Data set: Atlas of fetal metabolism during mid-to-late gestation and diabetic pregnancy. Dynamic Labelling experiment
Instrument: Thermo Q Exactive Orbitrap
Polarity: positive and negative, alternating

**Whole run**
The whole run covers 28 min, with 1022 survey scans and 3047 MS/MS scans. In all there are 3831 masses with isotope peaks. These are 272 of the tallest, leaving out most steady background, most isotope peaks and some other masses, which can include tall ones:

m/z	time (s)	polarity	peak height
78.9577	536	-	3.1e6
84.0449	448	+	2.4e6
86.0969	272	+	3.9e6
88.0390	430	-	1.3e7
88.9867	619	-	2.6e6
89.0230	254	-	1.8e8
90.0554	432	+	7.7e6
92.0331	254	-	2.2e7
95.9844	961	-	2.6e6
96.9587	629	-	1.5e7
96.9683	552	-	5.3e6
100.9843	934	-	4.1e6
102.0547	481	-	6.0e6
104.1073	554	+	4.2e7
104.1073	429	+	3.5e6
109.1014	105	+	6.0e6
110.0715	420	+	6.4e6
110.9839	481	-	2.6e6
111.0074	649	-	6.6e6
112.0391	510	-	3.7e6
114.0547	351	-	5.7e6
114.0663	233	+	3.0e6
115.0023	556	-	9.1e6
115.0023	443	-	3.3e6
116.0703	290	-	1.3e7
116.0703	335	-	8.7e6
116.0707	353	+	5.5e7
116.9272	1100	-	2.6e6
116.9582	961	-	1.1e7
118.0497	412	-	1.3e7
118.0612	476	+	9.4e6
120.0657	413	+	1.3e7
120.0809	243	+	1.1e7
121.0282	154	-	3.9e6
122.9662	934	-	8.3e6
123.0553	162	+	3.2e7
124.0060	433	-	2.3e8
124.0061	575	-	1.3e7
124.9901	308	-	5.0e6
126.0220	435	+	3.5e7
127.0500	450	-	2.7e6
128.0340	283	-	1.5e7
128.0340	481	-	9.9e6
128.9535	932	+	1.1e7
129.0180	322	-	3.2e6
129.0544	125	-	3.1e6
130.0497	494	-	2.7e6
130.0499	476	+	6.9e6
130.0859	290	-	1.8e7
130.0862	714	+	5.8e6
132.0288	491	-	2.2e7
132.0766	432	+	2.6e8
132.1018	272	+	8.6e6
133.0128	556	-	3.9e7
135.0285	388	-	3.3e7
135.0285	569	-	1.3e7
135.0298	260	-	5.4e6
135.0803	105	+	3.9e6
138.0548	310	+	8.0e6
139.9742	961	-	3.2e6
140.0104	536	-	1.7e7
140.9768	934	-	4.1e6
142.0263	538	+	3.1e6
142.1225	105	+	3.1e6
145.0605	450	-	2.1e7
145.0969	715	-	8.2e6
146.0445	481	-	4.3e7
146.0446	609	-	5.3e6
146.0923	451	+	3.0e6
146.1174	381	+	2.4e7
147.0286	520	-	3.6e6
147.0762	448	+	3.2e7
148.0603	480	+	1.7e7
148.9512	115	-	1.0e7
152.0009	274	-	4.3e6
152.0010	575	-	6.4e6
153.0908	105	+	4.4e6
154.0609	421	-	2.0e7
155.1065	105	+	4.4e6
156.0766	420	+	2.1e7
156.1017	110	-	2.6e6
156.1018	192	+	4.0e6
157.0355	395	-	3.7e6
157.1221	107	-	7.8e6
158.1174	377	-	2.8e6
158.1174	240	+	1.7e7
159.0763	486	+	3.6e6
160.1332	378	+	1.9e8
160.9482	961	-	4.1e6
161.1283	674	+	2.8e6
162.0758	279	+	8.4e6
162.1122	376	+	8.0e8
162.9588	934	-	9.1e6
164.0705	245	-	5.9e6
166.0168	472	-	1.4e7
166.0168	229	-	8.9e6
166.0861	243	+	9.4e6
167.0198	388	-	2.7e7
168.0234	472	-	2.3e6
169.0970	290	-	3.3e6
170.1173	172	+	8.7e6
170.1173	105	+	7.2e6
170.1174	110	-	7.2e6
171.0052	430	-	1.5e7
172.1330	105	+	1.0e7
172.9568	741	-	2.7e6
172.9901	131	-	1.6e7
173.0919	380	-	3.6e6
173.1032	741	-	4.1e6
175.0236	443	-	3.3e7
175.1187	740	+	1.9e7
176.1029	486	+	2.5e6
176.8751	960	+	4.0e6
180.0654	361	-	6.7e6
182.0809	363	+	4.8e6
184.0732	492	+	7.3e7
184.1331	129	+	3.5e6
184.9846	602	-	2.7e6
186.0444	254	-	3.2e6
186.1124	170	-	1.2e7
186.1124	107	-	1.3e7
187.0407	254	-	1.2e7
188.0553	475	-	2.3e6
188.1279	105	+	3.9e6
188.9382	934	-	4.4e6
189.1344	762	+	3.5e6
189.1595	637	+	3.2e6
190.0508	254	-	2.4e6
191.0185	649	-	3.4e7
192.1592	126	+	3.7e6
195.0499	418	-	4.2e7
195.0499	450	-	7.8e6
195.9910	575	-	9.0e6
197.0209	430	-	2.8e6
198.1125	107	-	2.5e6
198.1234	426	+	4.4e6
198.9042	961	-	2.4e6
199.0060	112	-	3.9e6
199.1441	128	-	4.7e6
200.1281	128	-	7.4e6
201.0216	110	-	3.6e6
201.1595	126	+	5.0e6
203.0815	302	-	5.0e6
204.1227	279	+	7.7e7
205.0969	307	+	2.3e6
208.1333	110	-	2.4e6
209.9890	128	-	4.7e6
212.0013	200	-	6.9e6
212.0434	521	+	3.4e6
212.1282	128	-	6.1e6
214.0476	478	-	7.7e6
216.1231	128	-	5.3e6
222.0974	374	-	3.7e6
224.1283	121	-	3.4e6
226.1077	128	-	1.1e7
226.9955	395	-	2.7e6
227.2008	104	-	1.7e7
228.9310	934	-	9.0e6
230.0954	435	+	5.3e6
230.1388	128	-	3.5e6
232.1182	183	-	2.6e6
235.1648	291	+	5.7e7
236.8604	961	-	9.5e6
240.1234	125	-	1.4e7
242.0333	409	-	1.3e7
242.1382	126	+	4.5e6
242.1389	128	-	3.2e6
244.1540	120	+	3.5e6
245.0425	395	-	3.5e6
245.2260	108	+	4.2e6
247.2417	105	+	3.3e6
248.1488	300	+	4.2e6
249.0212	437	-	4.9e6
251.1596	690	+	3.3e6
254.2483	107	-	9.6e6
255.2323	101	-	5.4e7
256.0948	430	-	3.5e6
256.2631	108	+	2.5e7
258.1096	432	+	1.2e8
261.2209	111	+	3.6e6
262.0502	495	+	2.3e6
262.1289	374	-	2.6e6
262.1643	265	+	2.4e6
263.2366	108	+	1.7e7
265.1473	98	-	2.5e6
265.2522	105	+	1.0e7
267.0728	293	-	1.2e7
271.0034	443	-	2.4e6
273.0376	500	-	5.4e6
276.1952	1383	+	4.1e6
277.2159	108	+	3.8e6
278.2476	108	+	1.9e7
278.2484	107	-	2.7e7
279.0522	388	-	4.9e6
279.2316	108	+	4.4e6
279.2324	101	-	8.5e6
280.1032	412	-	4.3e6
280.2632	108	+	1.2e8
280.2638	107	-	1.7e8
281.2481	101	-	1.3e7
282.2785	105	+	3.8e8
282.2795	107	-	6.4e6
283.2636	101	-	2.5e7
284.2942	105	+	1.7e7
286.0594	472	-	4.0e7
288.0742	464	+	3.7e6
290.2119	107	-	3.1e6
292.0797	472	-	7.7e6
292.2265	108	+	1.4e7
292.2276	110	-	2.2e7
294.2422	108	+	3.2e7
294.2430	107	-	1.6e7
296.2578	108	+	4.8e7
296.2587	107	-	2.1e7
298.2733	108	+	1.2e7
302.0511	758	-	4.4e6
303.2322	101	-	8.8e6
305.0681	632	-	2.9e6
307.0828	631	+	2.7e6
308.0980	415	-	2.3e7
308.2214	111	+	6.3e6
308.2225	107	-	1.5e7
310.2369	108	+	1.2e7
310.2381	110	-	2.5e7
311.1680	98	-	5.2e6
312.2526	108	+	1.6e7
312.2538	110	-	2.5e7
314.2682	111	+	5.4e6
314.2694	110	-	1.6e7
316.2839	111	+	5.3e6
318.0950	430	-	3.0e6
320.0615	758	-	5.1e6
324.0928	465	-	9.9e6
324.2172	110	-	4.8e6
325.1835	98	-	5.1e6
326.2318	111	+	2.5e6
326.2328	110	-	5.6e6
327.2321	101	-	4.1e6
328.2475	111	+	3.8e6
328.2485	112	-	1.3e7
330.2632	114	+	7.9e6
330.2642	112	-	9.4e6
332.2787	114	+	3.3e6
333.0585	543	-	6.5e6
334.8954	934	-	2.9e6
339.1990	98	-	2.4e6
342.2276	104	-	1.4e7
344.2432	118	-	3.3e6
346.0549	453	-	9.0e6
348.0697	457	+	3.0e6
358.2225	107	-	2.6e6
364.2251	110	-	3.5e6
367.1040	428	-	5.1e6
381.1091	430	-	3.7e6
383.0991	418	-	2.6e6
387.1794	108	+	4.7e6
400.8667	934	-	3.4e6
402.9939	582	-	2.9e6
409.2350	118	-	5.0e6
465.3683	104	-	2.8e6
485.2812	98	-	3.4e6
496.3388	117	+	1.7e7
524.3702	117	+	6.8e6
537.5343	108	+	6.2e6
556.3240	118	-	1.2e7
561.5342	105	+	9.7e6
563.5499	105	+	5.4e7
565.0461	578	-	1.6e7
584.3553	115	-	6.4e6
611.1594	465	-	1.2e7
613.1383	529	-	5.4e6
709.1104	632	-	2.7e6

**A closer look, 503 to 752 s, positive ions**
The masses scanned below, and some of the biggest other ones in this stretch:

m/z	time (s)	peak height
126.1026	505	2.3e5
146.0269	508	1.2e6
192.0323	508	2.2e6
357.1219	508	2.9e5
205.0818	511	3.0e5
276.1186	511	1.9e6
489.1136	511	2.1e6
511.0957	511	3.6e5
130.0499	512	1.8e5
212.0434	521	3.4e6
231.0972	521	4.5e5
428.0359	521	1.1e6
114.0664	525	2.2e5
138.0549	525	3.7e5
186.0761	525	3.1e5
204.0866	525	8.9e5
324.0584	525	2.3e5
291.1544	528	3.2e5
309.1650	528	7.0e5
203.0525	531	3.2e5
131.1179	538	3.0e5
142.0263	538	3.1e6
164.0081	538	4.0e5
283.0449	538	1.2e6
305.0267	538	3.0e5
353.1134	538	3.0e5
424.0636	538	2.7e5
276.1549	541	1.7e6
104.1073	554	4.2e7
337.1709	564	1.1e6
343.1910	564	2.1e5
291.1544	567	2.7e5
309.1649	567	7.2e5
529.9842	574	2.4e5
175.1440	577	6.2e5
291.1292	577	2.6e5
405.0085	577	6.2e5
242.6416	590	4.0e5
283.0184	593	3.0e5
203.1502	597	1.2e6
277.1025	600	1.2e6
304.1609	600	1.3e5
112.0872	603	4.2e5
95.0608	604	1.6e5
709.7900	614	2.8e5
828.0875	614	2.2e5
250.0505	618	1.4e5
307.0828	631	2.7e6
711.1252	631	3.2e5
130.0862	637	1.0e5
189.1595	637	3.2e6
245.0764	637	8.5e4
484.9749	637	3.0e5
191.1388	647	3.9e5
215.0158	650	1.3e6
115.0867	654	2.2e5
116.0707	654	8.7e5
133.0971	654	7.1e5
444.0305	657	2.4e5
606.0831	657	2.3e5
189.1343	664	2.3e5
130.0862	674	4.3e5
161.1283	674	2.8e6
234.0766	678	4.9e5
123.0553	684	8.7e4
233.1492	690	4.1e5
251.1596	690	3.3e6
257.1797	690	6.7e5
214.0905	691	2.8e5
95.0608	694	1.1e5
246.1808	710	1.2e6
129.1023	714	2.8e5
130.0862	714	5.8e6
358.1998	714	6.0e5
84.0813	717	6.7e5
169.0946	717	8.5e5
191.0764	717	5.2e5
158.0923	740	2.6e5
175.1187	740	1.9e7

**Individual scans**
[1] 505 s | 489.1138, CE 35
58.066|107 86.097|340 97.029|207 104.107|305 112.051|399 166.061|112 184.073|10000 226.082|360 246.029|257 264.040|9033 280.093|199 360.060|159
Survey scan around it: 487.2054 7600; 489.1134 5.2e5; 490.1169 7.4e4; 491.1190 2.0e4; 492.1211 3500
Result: Neutral formula C14H26N4O11P2 ([M+H]+); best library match Citicoline, SMILES C[N+](C)(C)CCOP(=O)([O-])OP(=O)(O)OCC1OC(n2ccc(N)nc2=O)C(O)C1O. No standard was run, so an isomer is possible. Compound class: Pyrimidine nucleotides.
Annotated peaks: 86.097 C5H12N+ | 97.029 C5H5O2+ | 104.107 C5H14NO+ choline | 112.051 C4H6N3O+ | 166.061 C7H8N3O2+ | 184.073 C5H15NO4P+ phosphocholine head group | 226.082 C9H12N3O4+

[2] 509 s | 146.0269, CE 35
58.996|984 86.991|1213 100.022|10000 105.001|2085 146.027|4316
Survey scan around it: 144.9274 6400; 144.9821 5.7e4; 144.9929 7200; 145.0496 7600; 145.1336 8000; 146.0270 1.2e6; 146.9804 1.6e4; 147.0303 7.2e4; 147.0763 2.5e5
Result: The ion is C5H8NO2S+. Estimated probability 1.00. Class: Carboxylic acids and derivatives. May be an in-source fragment.
Annotated peaks: 58.996 C2H3S+ loss of C3H5NO2 | 86.991 C3H3OS+ loss of C2H5NO | 100.022 C4H6NS+ loss of CH2O2 | 105.001 C3H5O2S+ loss of C2H3N | 146.027 precursor

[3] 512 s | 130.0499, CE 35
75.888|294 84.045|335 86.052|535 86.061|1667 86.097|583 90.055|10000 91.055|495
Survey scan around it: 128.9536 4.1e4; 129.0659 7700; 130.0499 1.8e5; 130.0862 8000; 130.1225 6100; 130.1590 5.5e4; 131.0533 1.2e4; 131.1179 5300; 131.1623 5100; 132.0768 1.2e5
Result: The ion is C5H8NO3+. May be an in-source fragment. Estimated probability 0.95.
Annotated peaks: 86.061 C4H8NO+ loss of CO2

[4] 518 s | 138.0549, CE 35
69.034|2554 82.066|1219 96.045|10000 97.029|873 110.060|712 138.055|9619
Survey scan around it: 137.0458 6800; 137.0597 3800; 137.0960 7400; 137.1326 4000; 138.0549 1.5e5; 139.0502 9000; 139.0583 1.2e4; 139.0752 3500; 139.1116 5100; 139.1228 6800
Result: The ion is C7H8NO2+. Estimated probability 1.00.
Annotated peaks: 69.034 C4H5O+ loss of C3H3NO | 82.066 C5H8N+ loss of C2O2 | 96.045 C5H6NO+ loss of C2H2O | 97.029 C5H5O2+ loss of C2H3N | 110.060 C6H8NO+ loss of CO | 138.055 precursor

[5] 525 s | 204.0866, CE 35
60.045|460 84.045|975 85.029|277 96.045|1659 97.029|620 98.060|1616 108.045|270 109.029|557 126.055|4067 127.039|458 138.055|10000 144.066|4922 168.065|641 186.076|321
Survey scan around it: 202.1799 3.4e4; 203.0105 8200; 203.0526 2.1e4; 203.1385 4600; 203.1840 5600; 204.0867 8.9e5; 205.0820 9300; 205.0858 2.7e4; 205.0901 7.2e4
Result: Neutral formula C8H15NO6 ([M+H-H2O]+); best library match N-acetylglucosamine, SMILES CC(O)=NC1C(O)OC(CO)C(O)C1O. The spectrum does not separate it from N-Acetyl-D-Mannosamine (CC(=O)NC(C=O)C(O)C(O)C(O)CO). Compound class: Organic oxygen compounds / Organooxygen compounds.
Annotated peaks: 84.045 C4H6NO+ | 96.045 C5H6NO+ | 97.029 C5H5O2+ | 98.060 C5H8NO+ | 108.045 C6H6NO+ | 109.029 C6H5O2+ | 126.055 C6H8NO2+ loss of C2H6O3 | 127.039 C6H7O3+ loss of C2H7NO2 | 138.055 C7H8NO2+ | 144.066 C6H10NO3+ loss of C2H4O2 | 168.065 C8H10NO3+ loss of 2 H2O | 186.076 C8H12NO4+ loss of H2O

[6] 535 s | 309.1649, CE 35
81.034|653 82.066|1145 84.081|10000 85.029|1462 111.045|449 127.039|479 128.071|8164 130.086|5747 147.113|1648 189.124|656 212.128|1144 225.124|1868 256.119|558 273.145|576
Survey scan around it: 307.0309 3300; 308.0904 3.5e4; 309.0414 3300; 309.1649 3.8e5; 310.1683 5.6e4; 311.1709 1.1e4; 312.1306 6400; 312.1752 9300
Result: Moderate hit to fructosyl-lysine, NC(CCCCNCC(=O)C(O)C(O)C(O)CO)C(=O)O; C12H24N2O7 as [M+H]+. The formula is firmer than the structure. (Carboxylic acids and derivatives).
Annotated peaks: 81.034 C5H5O+ | 82.066 C5H8N+ | 84.081 C5H10N+ | 85.029 C4H5O2+ | 111.045 C6H7O2+ | 127.039 C6H7O3+ | 128.071 C6H10NO2+ | 130.086 C6H12NO2+ | 147.113 C6H15N2O2+ | 212.128 C11H18NO3+ | 225.124 C11H17N2O3+ | 273.145 C12H21N2O5+ loss of 2 H2O

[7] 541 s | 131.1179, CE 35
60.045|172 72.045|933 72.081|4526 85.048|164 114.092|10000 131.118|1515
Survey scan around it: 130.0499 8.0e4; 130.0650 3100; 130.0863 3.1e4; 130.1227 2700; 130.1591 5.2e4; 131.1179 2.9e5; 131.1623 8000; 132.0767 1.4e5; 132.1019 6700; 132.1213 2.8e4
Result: C6H14N2O, seen as [M+H]+; assigned to N-acetylputrescine, CC(=O)NCCCCN. Estimated probability 1.00. Class: Carboximidic acids and derivatives.
Annotated peaks: 72.045 C3H6NO+ loss of C3H9N | 72.081 C4H10N+ loss of C2H5NO | 114.092 C6H12NO+ loss of NH3 | 131.118 precursor
Possible structures for C6H14N2O [M+H]+ (probability): N-acetylputrescine, CC(=O)NCCCCN (100%) | other (0%)

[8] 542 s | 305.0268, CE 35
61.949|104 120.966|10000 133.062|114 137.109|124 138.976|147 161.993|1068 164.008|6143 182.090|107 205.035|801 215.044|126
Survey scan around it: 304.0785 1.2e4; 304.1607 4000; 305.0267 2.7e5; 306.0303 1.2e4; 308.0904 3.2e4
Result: The ion is C4H16N2NaO8P2+. This ion alone may not settle the call. Much of the strong signal is not assigned to this ion.

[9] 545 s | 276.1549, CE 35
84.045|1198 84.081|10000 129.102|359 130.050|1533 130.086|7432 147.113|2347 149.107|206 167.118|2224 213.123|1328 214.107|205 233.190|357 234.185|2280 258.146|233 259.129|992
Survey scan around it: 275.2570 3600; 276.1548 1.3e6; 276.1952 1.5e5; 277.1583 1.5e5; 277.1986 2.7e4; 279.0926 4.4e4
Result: [M+H]+ of C11H21N3O5; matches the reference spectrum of NC(CCCCNC(=O)CCC(N)C(=O)O)C(=O)O. Regioisomers cannot be ruled out by MS2. Class: Carboxylic acids and derivatives.
Annotated peaks: 84.045 C4H6NO+ | 84.081 C5H10N+ | 129.102 C6H13N2O+ | 130.050 C5H8NO3+ | 130.086 C6H12NO2+ | 147.113 C6H15N2O2+ | 149.107 C9H13N2+ | 167.118 C9H15N2O+ | 213.123 C10H17N2O3+ loss of CH5NO2 | 214.107 C10H16NO4+ loss of CH6N2O | 258.146 C11H20N3O4+ loss of H2O | 259.129 C11H19N2O5+ loss of NH3

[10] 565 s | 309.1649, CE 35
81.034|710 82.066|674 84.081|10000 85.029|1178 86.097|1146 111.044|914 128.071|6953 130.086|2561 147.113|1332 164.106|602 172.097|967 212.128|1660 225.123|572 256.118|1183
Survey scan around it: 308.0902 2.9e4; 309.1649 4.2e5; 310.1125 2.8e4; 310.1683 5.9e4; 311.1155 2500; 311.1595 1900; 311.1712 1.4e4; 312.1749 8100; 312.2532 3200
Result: [M+H]+ of C12H24N2O7. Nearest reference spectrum fructosyl-lysine, NC(CCCCNCC(=O)C(O)C(O)C(O)CO)C(=O)O; the fit is partial, so an isomer is as likely. Class: Carboxylic acids and derivatives.
Annotated peaks: 81.034 C5H5O+ | 82.066 C5H8N+ | 84.081 C5H10N+ | 85.029 C4H5O2+ | 86.097 C5H12N+ | 111.044 C6H7O2+ | 128.071 C6H10NO2+ | 130.086 C6H12NO2+ | 147.113 C6H15N2O2+ | 164.106 C10H14NO+ | 212.128 C11H18NO3+ | 225.123 C11H17N2O3+

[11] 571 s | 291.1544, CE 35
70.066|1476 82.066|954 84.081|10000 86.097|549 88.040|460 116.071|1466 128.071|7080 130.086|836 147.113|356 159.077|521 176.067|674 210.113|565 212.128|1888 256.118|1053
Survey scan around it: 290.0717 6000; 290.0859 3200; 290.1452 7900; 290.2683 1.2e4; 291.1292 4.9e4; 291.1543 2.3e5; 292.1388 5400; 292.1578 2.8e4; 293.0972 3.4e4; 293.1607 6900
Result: Elutes with scan 10, and the two masses fit one molecule, C12H24N2O7, as [M+H]+ there and [M+H-H2O]+ here. That would make the ion C12H23N2O6+.
Annotated peaks: 70.066 C4H8N+ | 82.066 C5H8N+ | 84.081 C5H10N+ | 86.097 C5H12N+ | 88.040 C3H6NO2+ | 116.071 C5H10NO2+ | 128.071 C6H10NO2+ | 130.086 C6H12NO2+ | 159.077 C6H11N2O3+ | 210.113 C11H16NO3+ | 212.128 C11H18NO3+ loss of CH5NO3 | 256.118 C12H18NO5+ loss of H2O + NH3

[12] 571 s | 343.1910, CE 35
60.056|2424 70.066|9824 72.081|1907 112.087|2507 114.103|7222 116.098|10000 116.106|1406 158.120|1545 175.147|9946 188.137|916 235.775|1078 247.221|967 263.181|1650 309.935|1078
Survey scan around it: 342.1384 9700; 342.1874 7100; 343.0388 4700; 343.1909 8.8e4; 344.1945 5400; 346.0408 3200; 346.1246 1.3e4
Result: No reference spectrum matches. No confident formula. Fragments with one fitting formula: 72.081 C4H10N+, 70.066 C4H8N+. Commonly read as 70.066 (proline immonium), though other structures fit.

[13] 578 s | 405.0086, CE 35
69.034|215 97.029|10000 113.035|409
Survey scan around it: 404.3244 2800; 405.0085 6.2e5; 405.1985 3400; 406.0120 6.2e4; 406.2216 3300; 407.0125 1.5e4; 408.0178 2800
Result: [M+H]+ of C9H14N2O12P2: Uridine 5'-diphosphate, O=c1ccn(C2OC(COP(=O)(O)OP(=O)(O)O)C(O)C2O)c(=O)[nH]1, or an isomer much like it. Estimated probability 0.96. Class: Pyrimidine nucleotides.
Annotated peaks: 97.029 C5H5O2+ | 113.035 C4H5N2O2+

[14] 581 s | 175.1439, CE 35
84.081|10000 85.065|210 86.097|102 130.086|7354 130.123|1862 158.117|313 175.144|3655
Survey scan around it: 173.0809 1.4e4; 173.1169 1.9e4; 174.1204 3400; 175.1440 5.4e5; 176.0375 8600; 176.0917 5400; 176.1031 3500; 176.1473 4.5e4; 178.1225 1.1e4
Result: Ion C8H19N2O2+, likely [M+H]+ of C8H18N2O2; structure open. Estimated probability 0.81. Class: Carboxylic acids and derivatives.
Annotated peaks: 84.081 C5H10N+ loss of C3H9NO2 | 130.086 C6H12NO2+ loss of C2H7N | 130.123 C7H16NO+ loss of CH3NO | 175.144 precursor
Possible structures for C8H18N2O2 [M+H]+ (probability): N6,N6-Dimethyllysine, CN(C)CCCCC(N)C(=O)O (38%) | 2-amino-6-(ethylamino)hexanoic acid, CCNCCCCC(N)C(=O)O (5%) | other (57%)

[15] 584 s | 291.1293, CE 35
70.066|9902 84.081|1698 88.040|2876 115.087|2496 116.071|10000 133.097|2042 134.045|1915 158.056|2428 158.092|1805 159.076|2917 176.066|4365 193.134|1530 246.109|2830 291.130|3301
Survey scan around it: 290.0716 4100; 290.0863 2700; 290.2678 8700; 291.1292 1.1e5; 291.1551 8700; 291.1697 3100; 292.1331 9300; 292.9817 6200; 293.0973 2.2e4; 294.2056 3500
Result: [M+H]+ of C10H18N4O6: Argininosuccinic acid, N=C(NCCCC(N)C(=O)O)NC(CC(=O)O)C(=O)O, or an isomer much like it. Estimated probability 0.98. Class: Carboxylic acids and derivatives.
Annotated peaks: 70.066 C4H8N+ | 84.081 C5H10N+ | 88.040 C3H6NO2+ | 115.087 C5H11N2O+ | 116.071 C5H10NO2+ | 133.097 C5H13N2O2+ | 134.045 C4H8NO4+ | 158.056 C5H8N3O3+ | 158.092 C6H12N3O2+ | 159.076 C6H11N2O3+ | 176.066 C5H10N3O4+ | 246.109 C9H16N3O5+ loss of CH3NO | 291.130 precursor
Possible structures for C10H18N4O6 [M+H]+ (probability): Argininosuccinic acid, N=C(NCCCC(N)C(=O)O)NC(CC(=O)O)C(=O)O (49%) | other (51%)

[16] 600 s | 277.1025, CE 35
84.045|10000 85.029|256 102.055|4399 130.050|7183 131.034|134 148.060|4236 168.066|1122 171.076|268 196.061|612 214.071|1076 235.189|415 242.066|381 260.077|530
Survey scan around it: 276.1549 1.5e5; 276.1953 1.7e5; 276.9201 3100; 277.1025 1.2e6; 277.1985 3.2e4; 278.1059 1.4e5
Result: Level 2: .gamma.-Glutamyl-L-glutamic Acid | C10H16N2O7 | [M+H]+ | NC(CCC(=O)NC(CCC(=O)O)C(=O)O)C(=O)O. Compound class: Organic acids and derivatives > Carboxylic acids and derivatives.
Annotated peaks: 84.045 C4H6NO+ | 85.029 C4H5O2+ | 102.055 C4H8NO2+ | 130.050 C5H8NO3+ | 131.034 C5H7O4+ | 148.060 C5H10NO4+ | 168.066 C8H10NO3+ | 196.061 C9H10NO4+ | 214.071 C9H12NO5+ loss of CH5NO2 | 242.066 C10H12NO6+ loss of H2O + NH3 | 260.077 C10H14NO7+ loss of NH3

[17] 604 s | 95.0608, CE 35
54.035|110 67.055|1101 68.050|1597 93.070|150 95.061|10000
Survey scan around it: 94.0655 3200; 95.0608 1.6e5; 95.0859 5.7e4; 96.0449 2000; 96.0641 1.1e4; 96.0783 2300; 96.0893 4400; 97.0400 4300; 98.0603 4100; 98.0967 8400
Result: Ion C5H7N2+, likely [M+H]+ of C5H6N2; structure open. Estimated probability 0.93.
Annotated peaks: 54.035 C3H4N+ loss of C2H3N | 68.050 C4H6N+ loss of HCN | 95.061 precursor
Possible structures for C5H6N2 [M+H]+ (probability): 2-methylpyrazine, Cc1cnccn1 (37%) | other (63%)

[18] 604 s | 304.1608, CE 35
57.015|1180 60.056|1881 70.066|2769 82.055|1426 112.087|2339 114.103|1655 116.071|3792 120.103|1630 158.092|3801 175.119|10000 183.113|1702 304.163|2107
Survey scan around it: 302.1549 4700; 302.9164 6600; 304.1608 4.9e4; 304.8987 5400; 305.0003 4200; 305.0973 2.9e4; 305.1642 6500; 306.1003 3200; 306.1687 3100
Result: Ion C11H22N5O5+, likely [M+H]+ of C11H21N5O5; structure open. Estimated probability 0.94. Class: Carboxylic acids and derivatives.
Annotated peaks: 70.066 C4H8N+ | 112.087 C5H10N3+ | 114.103 C5H12N3+ | 116.071 C5H10NO2+ | 158.092 C6H12N3O2+ | 175.119 C6H15N4O2+ | 183.113 C9H15N2O2+ | 304.163 precursor
Possible structures for C11H21N5O5 [M+H]+ (probability): gamma-Glutamylarginine, N=C(N)NCCCC(NC(=O)CCC(N)C(=O)O)C(=O)O (45%) | other (55%)

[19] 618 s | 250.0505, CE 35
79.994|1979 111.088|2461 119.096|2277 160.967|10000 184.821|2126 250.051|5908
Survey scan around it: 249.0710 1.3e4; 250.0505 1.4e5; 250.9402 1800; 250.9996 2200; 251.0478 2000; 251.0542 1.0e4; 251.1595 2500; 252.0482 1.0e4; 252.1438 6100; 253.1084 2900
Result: The ion is C7H17KNO4S+. This ion alone may not settle the call. Estimated probability 0.98.
Annotated peaks: 160.967 C3H6KO3S+ loss of C4H11NO | 250.051 precursor

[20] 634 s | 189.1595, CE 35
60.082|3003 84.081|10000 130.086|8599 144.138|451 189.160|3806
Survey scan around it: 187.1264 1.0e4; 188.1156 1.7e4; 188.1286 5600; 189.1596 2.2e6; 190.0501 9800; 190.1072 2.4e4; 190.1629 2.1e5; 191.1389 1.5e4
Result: The ion is C9H21N2O2+. Estimated probability 1.00. Class: Carboxylic acids and derivatives.
Annotated peaks: 60.082 C3H10N+ | 84.081 C5H10N+ | 130.086 C6H12NO2+ loss of C3H9N | 144.138 C8H18NO+ loss of CH3NO | 189.160 precursor

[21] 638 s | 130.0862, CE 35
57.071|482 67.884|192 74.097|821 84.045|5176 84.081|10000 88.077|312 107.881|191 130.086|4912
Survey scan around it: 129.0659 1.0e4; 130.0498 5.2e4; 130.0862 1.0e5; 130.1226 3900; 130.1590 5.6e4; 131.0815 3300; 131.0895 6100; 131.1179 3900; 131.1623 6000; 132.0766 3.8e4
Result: The ion is C6H12NO2+. Estimated probability 1.00. Class: Carboxylic acids and derivatives. May be an in-source fragment.
Annotated peaks: 57.071 C4H9+ loss of C2H3NO2 | 74.097 C4H12N+ loss of C2O2 | 84.045 C4H6NO+ loss of C2H6O | 84.081 C5H10N+ loss of CH2O2 | 130.086 precursor

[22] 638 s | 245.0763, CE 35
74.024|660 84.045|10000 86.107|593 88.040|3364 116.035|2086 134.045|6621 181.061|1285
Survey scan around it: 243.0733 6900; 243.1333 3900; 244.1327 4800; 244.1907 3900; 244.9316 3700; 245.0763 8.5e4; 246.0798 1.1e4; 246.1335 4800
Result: Ion C9H13N2O6+, likely [M+H]+ of C9H12N2O6; structure open. Estimated probability 0.92.
Annotated peaks: 74.024 C2H4NO2+ | 84.045 C4H6NO+ | 88.040 C3H6NO2+ | 116.035 C4H6NO3+ | 134.045 C4H8NO4+ | 181.061 C8H9N2O3+ loss of CH2O2 + H2O
Possible structures for C9H12N2O6 [M+H]+ (probability): PyroGlu-Asp, O=C(O)CC(NC(=O)C1CCC(=O)N1)C(=O)O (55%) | other (45%)

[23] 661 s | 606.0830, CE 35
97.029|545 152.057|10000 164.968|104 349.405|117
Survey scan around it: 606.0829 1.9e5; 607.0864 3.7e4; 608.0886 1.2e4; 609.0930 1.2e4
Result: [M+H]+ of C16H25N5O16P2: Guanosine diphosphate mannose, Nc1nc2c(ncn2C2OC(COP(=O)(O)OP(=O)(O)OC3OC(CO)C(O)C(O)C3O)C(O)C2O)c(=O)[nH]1, or an isomer much like it. Estimated probability 0.91. Class: Purine nucleotides.
Annotated peaks: 97.029 C5H5O2+ | 152.057 C5H6N5O+
Possible structures for C16H25N5O16P2 [M+H]+ (probability): Guanosine diphosphate mannose, Nc1nc2c(ncn2C2OC(COP(=O)(O)OP(=O)(O)OC3OC(CO)C(O)C(O)C3O)C(O)C2O)c(=O)[nH]1 (44%) | Nc1nc2c(ncn2C2OC(COP(=O)(O)OP(=O)(O)OCC3OC(O)C(O)C(O)C3O)C(O)C2O)c(=O)[nH]1 (8%) | Nc1nc2c(ncn2C2OC(COP(=O)(OC(CO)C(O)C(O)C(O)C=O)OP(=O)(O)O)C(O)C2O)c(=O)[nH]1 (7%) | Nc1[nH]c(=O)nc2c1ncn2C1OC(COP(=O)(O)OP(=O)(O)OC2OC(CO)C(O)C(O)C2O)C(O)C1O (4%) | Nc1nc2c(ncn2C2OC(COP(=O)(O)OP(=O)(O)OC3(CO)OC(CO)C(O)C3O)C(O)C2O)c(=O)[nH]1 (4%) | other (33%)

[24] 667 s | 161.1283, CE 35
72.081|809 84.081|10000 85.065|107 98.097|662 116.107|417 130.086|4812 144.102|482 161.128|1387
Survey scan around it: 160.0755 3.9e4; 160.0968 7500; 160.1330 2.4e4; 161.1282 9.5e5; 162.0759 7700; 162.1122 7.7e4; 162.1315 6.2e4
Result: Level 2: N-Methyllysine | C7H16N2O2 | [M+H]+ | CNCCCCC(N)C(=O)O Isomers are not excluded. (Organic acids and derivatives > Carboxylic acids and derivatives).
Annotated peaks: 84.081 C5H10N+ loss of C2H7NO2 | 85.065 C5H9O+ loss of C2H8N2O | 98.097 C6H12N+ loss of CH5NO2 | 116.107 C6H14NO+ loss of CH3NO | 130.086 C6H12NO2+ loss of CH5N | 144.102 C7H14NO2+ loss of NH3 | 161.128 precursor

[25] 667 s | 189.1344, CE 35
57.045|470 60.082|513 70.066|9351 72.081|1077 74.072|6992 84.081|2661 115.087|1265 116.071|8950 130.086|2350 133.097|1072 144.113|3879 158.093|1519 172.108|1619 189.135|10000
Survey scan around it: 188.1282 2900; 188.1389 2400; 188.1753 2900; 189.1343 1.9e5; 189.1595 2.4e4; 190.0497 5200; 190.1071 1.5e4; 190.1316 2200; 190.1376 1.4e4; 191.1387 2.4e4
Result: C7H16N4O2, seen as [M+H]+. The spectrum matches Targinine, CNC(=N)NCCCC(N)C(=O)O (MSI level 2). Class: Organic acids and derivatives > Carboxylic acids and derivatives.
Annotated peaks: 57.045 C2H5N2+ | 70.066 C4H8N+ | 72.081 C4H10N+ | 115.087 C5H11N2O+ loss of C2H6N2O | 116.071 C5H10NO2+ loss of C2H7N3 | 133.097 C5H13N2O2+ loss of C2H4N2 | 144.113 C6H14N3O+ loss of CH3NO | 158.093 C6H12N3O2+ loss of CH5N | 172.108 C7H14N3O2+ loss of NH3 | 189.135 precursor

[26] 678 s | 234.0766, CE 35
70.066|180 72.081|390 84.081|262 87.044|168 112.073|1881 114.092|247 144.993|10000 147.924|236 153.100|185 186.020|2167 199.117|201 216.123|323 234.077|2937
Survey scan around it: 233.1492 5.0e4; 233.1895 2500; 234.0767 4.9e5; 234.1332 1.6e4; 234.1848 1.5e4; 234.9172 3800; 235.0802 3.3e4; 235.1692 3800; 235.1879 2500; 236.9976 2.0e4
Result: Ion C7H17NNaO4S+, likely [M+Na]+ of C7H17NO4S; structure open. Estimated probability 0.96. Class: Organic sulfonic acids and derivatives.
Annotated peaks: 112.073 C4H11NNaO+ | 144.993 C3H6NaO3S+ loss of C4H11NO | 234.077 precursor
Possible structures for C7H17NO4S [M+Na]+ (probability): C[N+](C)(CCO)CCCS(=O)(=O)[O-] (35%) | 3-[2-hydroxypropyl(methyl)amino]propane-1-sulfonic acid, CC(O)CN(C)CCCS(=O)(=O)O (5%) | CC[N+]([O-])(CC)CCCS(=O)(=O)O (in silico) (3%) | other (57%)

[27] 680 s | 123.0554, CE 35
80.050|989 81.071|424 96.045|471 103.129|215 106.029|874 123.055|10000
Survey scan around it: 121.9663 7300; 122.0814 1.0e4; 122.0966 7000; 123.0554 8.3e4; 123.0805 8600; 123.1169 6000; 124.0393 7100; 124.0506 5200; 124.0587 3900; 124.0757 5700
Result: The ion is C6H7N2O+. Estimated probability 1.00.
Annotated peaks: 80.050 C5H6N+ loss of HNCO | 96.045 C5H6NO+ loss of HCN | 106.029 C6H4NO+ loss of NH3 | 123.055 precursor

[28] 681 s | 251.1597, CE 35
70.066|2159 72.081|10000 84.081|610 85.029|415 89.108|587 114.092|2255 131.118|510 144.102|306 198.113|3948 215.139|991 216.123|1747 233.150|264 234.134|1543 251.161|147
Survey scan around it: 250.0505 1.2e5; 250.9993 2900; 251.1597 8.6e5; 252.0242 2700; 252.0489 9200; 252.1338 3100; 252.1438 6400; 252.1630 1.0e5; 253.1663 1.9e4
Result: Ion C10H23N2O5+, likely [M+H]+ of C10H22N2O5; structure open. Estimated probability 0.98. Class: Organooxygen compounds.
Annotated peaks: 70.066 C4H8N+ | 72.081 C4H10N+ | 84.081 C5H10N+ | 85.029 C4H5O2+ | 89.108 C4H13N2+ | 114.092 C6H12NO+ | 131.118 C6H15N2O+ | 198.113 C10H16NO3+ loss of 2 H2O + NH3 | 215.139 C10H19N2O3+ loss of 2 H2O | 216.123 C10H18NO4+ loss of H2O + NH3 | 234.134 C10H20NO5+ loss of NH3 | 251.161 precursor
Possible structures for C10H22N2O5 [M+H]+ (probability): NCCCCNCC(=O)C(O)C(O)C(O)CO (in silico) (5%) | NCCCCNC1C(O)OC(CO)C(O)C1O (in silico) (4%) | NCCCCNCC1(O)OC(CO)C(O)C1O (in silico) (4%) | NCCCCNC(C=O)C(O)C(O)C(O)CO (in silico) (3%) | other (84%)

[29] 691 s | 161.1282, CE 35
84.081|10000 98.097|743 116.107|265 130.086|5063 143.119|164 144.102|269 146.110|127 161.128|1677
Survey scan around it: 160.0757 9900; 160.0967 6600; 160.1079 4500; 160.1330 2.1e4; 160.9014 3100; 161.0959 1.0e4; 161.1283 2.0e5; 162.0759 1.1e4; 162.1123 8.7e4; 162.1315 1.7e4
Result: Putatively N-Methyllysine (C7H16N2O2, [M+H]+): CNCCCCC(N)C(=O)O. Compound class: Organic acids and derivatives / Carboxylic acids and derivatives.
Annotated peaks: 84.081 C5H10N+ loss of C2H7NO2 | 98.097 C6H12N+ loss of CH5NO2 | 116.107 C6H14NO+ loss of CH3NO | 130.086 C6H12NO2+ loss of CH5N | 143.119 C7H15N2O+ loss of H2O | 144.102 C7H14NO2+ loss of NH3 | 161.128 precursor

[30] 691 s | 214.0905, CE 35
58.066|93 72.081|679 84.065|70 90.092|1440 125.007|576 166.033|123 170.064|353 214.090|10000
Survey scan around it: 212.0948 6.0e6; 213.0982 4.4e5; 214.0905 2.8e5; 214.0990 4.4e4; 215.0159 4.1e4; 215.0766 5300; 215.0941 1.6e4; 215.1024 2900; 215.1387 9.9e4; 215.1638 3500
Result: Tentative composition C7H18NO4S+. The selected precursor is its M+2 isotope peak. Estimated probability 0.79.

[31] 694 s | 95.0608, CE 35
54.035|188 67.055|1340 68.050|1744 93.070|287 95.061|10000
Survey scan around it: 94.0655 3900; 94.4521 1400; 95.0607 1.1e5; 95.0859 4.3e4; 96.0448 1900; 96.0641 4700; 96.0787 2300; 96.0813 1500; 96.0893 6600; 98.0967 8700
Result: Ion C5H7N2+, likely [M+H]+ of C5H6N2; structure open. Estimated probability 0.93.
Annotated peaks: 54.035 C3H4N+ loss of C2H3N | 68.050 C4H6N+ loss of HCN | 95.061 precursor
Possible structures for C5H6N2 [M+H]+ (probability): 2-methylpyrazine, Cc1cnccn1 (37%) | other (63%)

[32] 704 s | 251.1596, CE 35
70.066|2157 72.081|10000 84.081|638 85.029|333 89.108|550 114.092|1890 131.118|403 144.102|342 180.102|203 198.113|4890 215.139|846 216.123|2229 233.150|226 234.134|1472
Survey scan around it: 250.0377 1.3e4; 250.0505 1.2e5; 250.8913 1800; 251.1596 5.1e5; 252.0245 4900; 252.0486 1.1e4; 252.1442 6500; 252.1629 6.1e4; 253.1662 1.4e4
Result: Ion C10H23N2O5+, likely [M+H]+ of C10H22N2O5; structure open. Estimated probability 0.98. Class: Organooxygen compounds.
Annotated peaks: 70.066 C4H8N+ | 72.081 C4H10N+ | 84.081 C5H10N+ | 89.108 C4H13N2+ | 114.092 C6H12NO+ | 131.118 C6H15N2O+ | 198.113 C10H16NO3+ loss of 2 H2O + NH3 | 215.139 C10H19N2O3+ loss of 2 H2O | 216.123 C10H18NO4+ loss of H2O + NH3 | 234.134 C10H20NO5+ loss of NH3
Possible structures for C10H22N2O5 [M+H]+ (probability): NCCCCNCC(=O)C(O)C(O)C(O)CO (in silico) (5%) | NCCCCNC1C(O)OC(CO)C(O)C1O (in silico) (4%) | NCCCCNCC1(O)OC(CO)C(O)C1O (in silico) (4%) | NCCCCNC(C=O)C(O)C(O)C(O)CO (in silico) (3%) | other (84%)

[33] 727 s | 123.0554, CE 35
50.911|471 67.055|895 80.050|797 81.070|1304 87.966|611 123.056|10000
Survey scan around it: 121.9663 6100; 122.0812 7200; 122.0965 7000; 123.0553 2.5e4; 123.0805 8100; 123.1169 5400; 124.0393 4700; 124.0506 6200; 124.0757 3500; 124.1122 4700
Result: Tentative composition C6H7N2O+.

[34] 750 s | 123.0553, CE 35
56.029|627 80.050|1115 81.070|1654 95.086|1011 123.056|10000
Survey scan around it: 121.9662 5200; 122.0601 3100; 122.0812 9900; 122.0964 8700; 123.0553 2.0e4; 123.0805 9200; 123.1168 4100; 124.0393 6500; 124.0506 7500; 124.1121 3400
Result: Tentative composition C6H7N2O+.

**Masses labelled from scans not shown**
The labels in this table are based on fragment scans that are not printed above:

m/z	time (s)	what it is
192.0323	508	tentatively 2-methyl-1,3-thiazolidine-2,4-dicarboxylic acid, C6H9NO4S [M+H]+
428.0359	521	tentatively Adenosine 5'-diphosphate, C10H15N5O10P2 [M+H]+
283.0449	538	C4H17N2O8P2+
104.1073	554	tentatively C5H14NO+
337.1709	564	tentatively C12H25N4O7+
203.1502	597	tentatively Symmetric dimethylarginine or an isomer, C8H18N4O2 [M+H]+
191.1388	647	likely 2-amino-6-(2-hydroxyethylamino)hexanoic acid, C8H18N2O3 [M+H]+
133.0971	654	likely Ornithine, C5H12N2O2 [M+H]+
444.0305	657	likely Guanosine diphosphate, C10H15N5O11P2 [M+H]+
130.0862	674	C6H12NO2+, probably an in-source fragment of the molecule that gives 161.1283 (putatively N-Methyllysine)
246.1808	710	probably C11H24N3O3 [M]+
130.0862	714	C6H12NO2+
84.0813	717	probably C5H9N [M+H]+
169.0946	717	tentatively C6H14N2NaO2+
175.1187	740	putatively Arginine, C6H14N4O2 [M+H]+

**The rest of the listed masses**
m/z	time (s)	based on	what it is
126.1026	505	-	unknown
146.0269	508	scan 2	C5H8NO2S+
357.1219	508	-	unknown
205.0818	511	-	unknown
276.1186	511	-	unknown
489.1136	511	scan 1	putatively Citicoline, C14H26N4O11P2 [M+H]+
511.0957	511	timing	probably [M+Na]+ of the molecule that gives 489.1136 (putatively Citicoline)
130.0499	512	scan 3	probably C5H8NO3+
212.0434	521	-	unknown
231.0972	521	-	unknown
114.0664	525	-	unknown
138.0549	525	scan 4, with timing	C7H8NO2+, probably an in-source fragment of the molecule that gives 204.0866 (putatively N-acetylglucosamine or an isomer)
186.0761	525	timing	probably [M+H-2H2O]+ of the molecule that gives 204.0866 (putatively N-acetylglucosamine or an isomer)
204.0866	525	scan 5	putatively N-acetylglucosamine or an isomer, C8H15NO6 [M+H-H2O]+
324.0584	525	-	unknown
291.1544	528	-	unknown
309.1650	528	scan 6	tentatively fructosyl-lysine or an isomer, C12H24N2O7 [M+H]+
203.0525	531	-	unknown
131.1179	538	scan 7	N-acetylputrescine, C6H14N2O [M+H]+
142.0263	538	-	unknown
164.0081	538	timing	probably an in-source fragment of the molecule that gives 305.0267 (C4H16N2NaO8P2+)
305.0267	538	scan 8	probably C4H16N2NaO8P2+ (the spectrum may be mixed)
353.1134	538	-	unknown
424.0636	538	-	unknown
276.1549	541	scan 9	putatively NC(CCCCNC(=O)CCC(N)C(=O)O)C(=O)O, C11H21N3O5 [M+H]+
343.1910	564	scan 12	unknown
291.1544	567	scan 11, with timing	probably [M+H-H2O]+ of the molecule that gives 309.1649 (tentatively fructosyl-lysine or an isomer)
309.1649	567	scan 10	tentatively fructosyl-lysine or an isomer, C12H24N2O7 [M+H]+
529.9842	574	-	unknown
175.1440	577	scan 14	probably C8H18N2O2 [M+H]+
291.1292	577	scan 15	Argininosuccinic acid or an isomer, C10H18N4O6 [M+H]+
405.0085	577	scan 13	Uridine 5'-diphosphate or an isomer, C9H14N2O12P2 [M+H]+
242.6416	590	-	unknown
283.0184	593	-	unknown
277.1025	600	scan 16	putatively .gamma.-Glutamyl-L-glutamic Acid, C10H16N2O7 [M+H]+
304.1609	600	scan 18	probably C11H21N5O5 [M+H]+
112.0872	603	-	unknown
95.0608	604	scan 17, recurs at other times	probably C5H6N2 [M+H]+ (perhaps background, or a peak's tail)
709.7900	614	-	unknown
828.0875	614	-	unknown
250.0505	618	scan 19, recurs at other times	probably C7H17KNO4S+ (perhaps background, or a peak's tail)
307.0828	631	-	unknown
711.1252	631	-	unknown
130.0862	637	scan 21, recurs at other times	C6H12NO2+ (perhaps background, or a peak's tail)
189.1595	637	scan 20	C9H21N2O2+
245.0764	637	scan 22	probably C9H12N2O6 [M+H]+
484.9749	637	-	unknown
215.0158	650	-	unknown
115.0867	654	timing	probably [M+H-H2O]+ of the molecule that gives 133.0971 (likely Ornithine)
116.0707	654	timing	probably [M+H-NH3]+ of the molecule that gives 133.0971 (likely Ornithine)
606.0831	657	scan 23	Guanosine diphosphate mannose or an isomer, C16H25N5O16P2 [M+H]+
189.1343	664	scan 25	putatively Targinine, C7H16N4O2 [M+H]+
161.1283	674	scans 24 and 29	putatively N-Methyllysine, C7H16N2O2 [M+H]+
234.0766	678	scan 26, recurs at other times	probably C7H17NO4S [M+Na]+ (perhaps background, or a peak's tail)
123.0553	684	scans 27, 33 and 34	C6H7N2O+
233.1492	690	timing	probably [M+H-H2O]+ of the molecule that gives 251.1596 (C10H22N2O5)
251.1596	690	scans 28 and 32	probably C10H22N2O5 [M+H]+
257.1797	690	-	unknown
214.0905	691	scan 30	perhaps an isotope peak of C7H18NO4S+
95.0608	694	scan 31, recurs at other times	probably C5H6N2 [M+H]+ (perhaps background, or a peak's tail)
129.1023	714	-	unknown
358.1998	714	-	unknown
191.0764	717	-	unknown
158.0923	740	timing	probably [M+H-NH3]+ of the molecule that gives 175.1187 (putatively Arginine)

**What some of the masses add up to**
- At 511 s, 2 masses probably come from one molecule, putatively Citicoline (C14H26N4O11P2): 489.1136 [M+H]+ and 511.0957 [M+Na]+.
- At 525 s, 3 masses probably come from one molecule, putatively N-acetylglucosamine or an isomer (C8H15NO6): 204.0866 [M+H-H2O]+, 186.0761 [M+H-2H2O]+ and 138.0549 fragment.
- At 567 s, 2 masses probably come from one molecule, tentatively fructosyl-lysine or an isomer (C12H24N2O7): 309.1649 [M+H]+ and 291.1544 [M+H-H2O]+.
- At 654 s, 3 masses probably come from one molecule, likely Ornithine (C5H12N2O2): 133.0971 [M+H]+, 115.0867 [M+H-H2O]+ and 116.0707 [M+H-NH3]+.
- At 674 s, 2 masses probably come from one molecule, putatively N-Methyllysine (C7H16N2O2): 161.1283 [M+H]+ and 130.0862 fragment.
- At 690 s, 2 masses probably come from one molecule, C10H22N2O5: 251.1596 [M+H]+ and 233.1492 [M+H-H2O]+.
- At 740 s, 2 masses probably come from one molecule, putatively Arginine (C6H14N4O2): 175.1187 [M+H]+ and 158.0923 [M+H-NH3]+.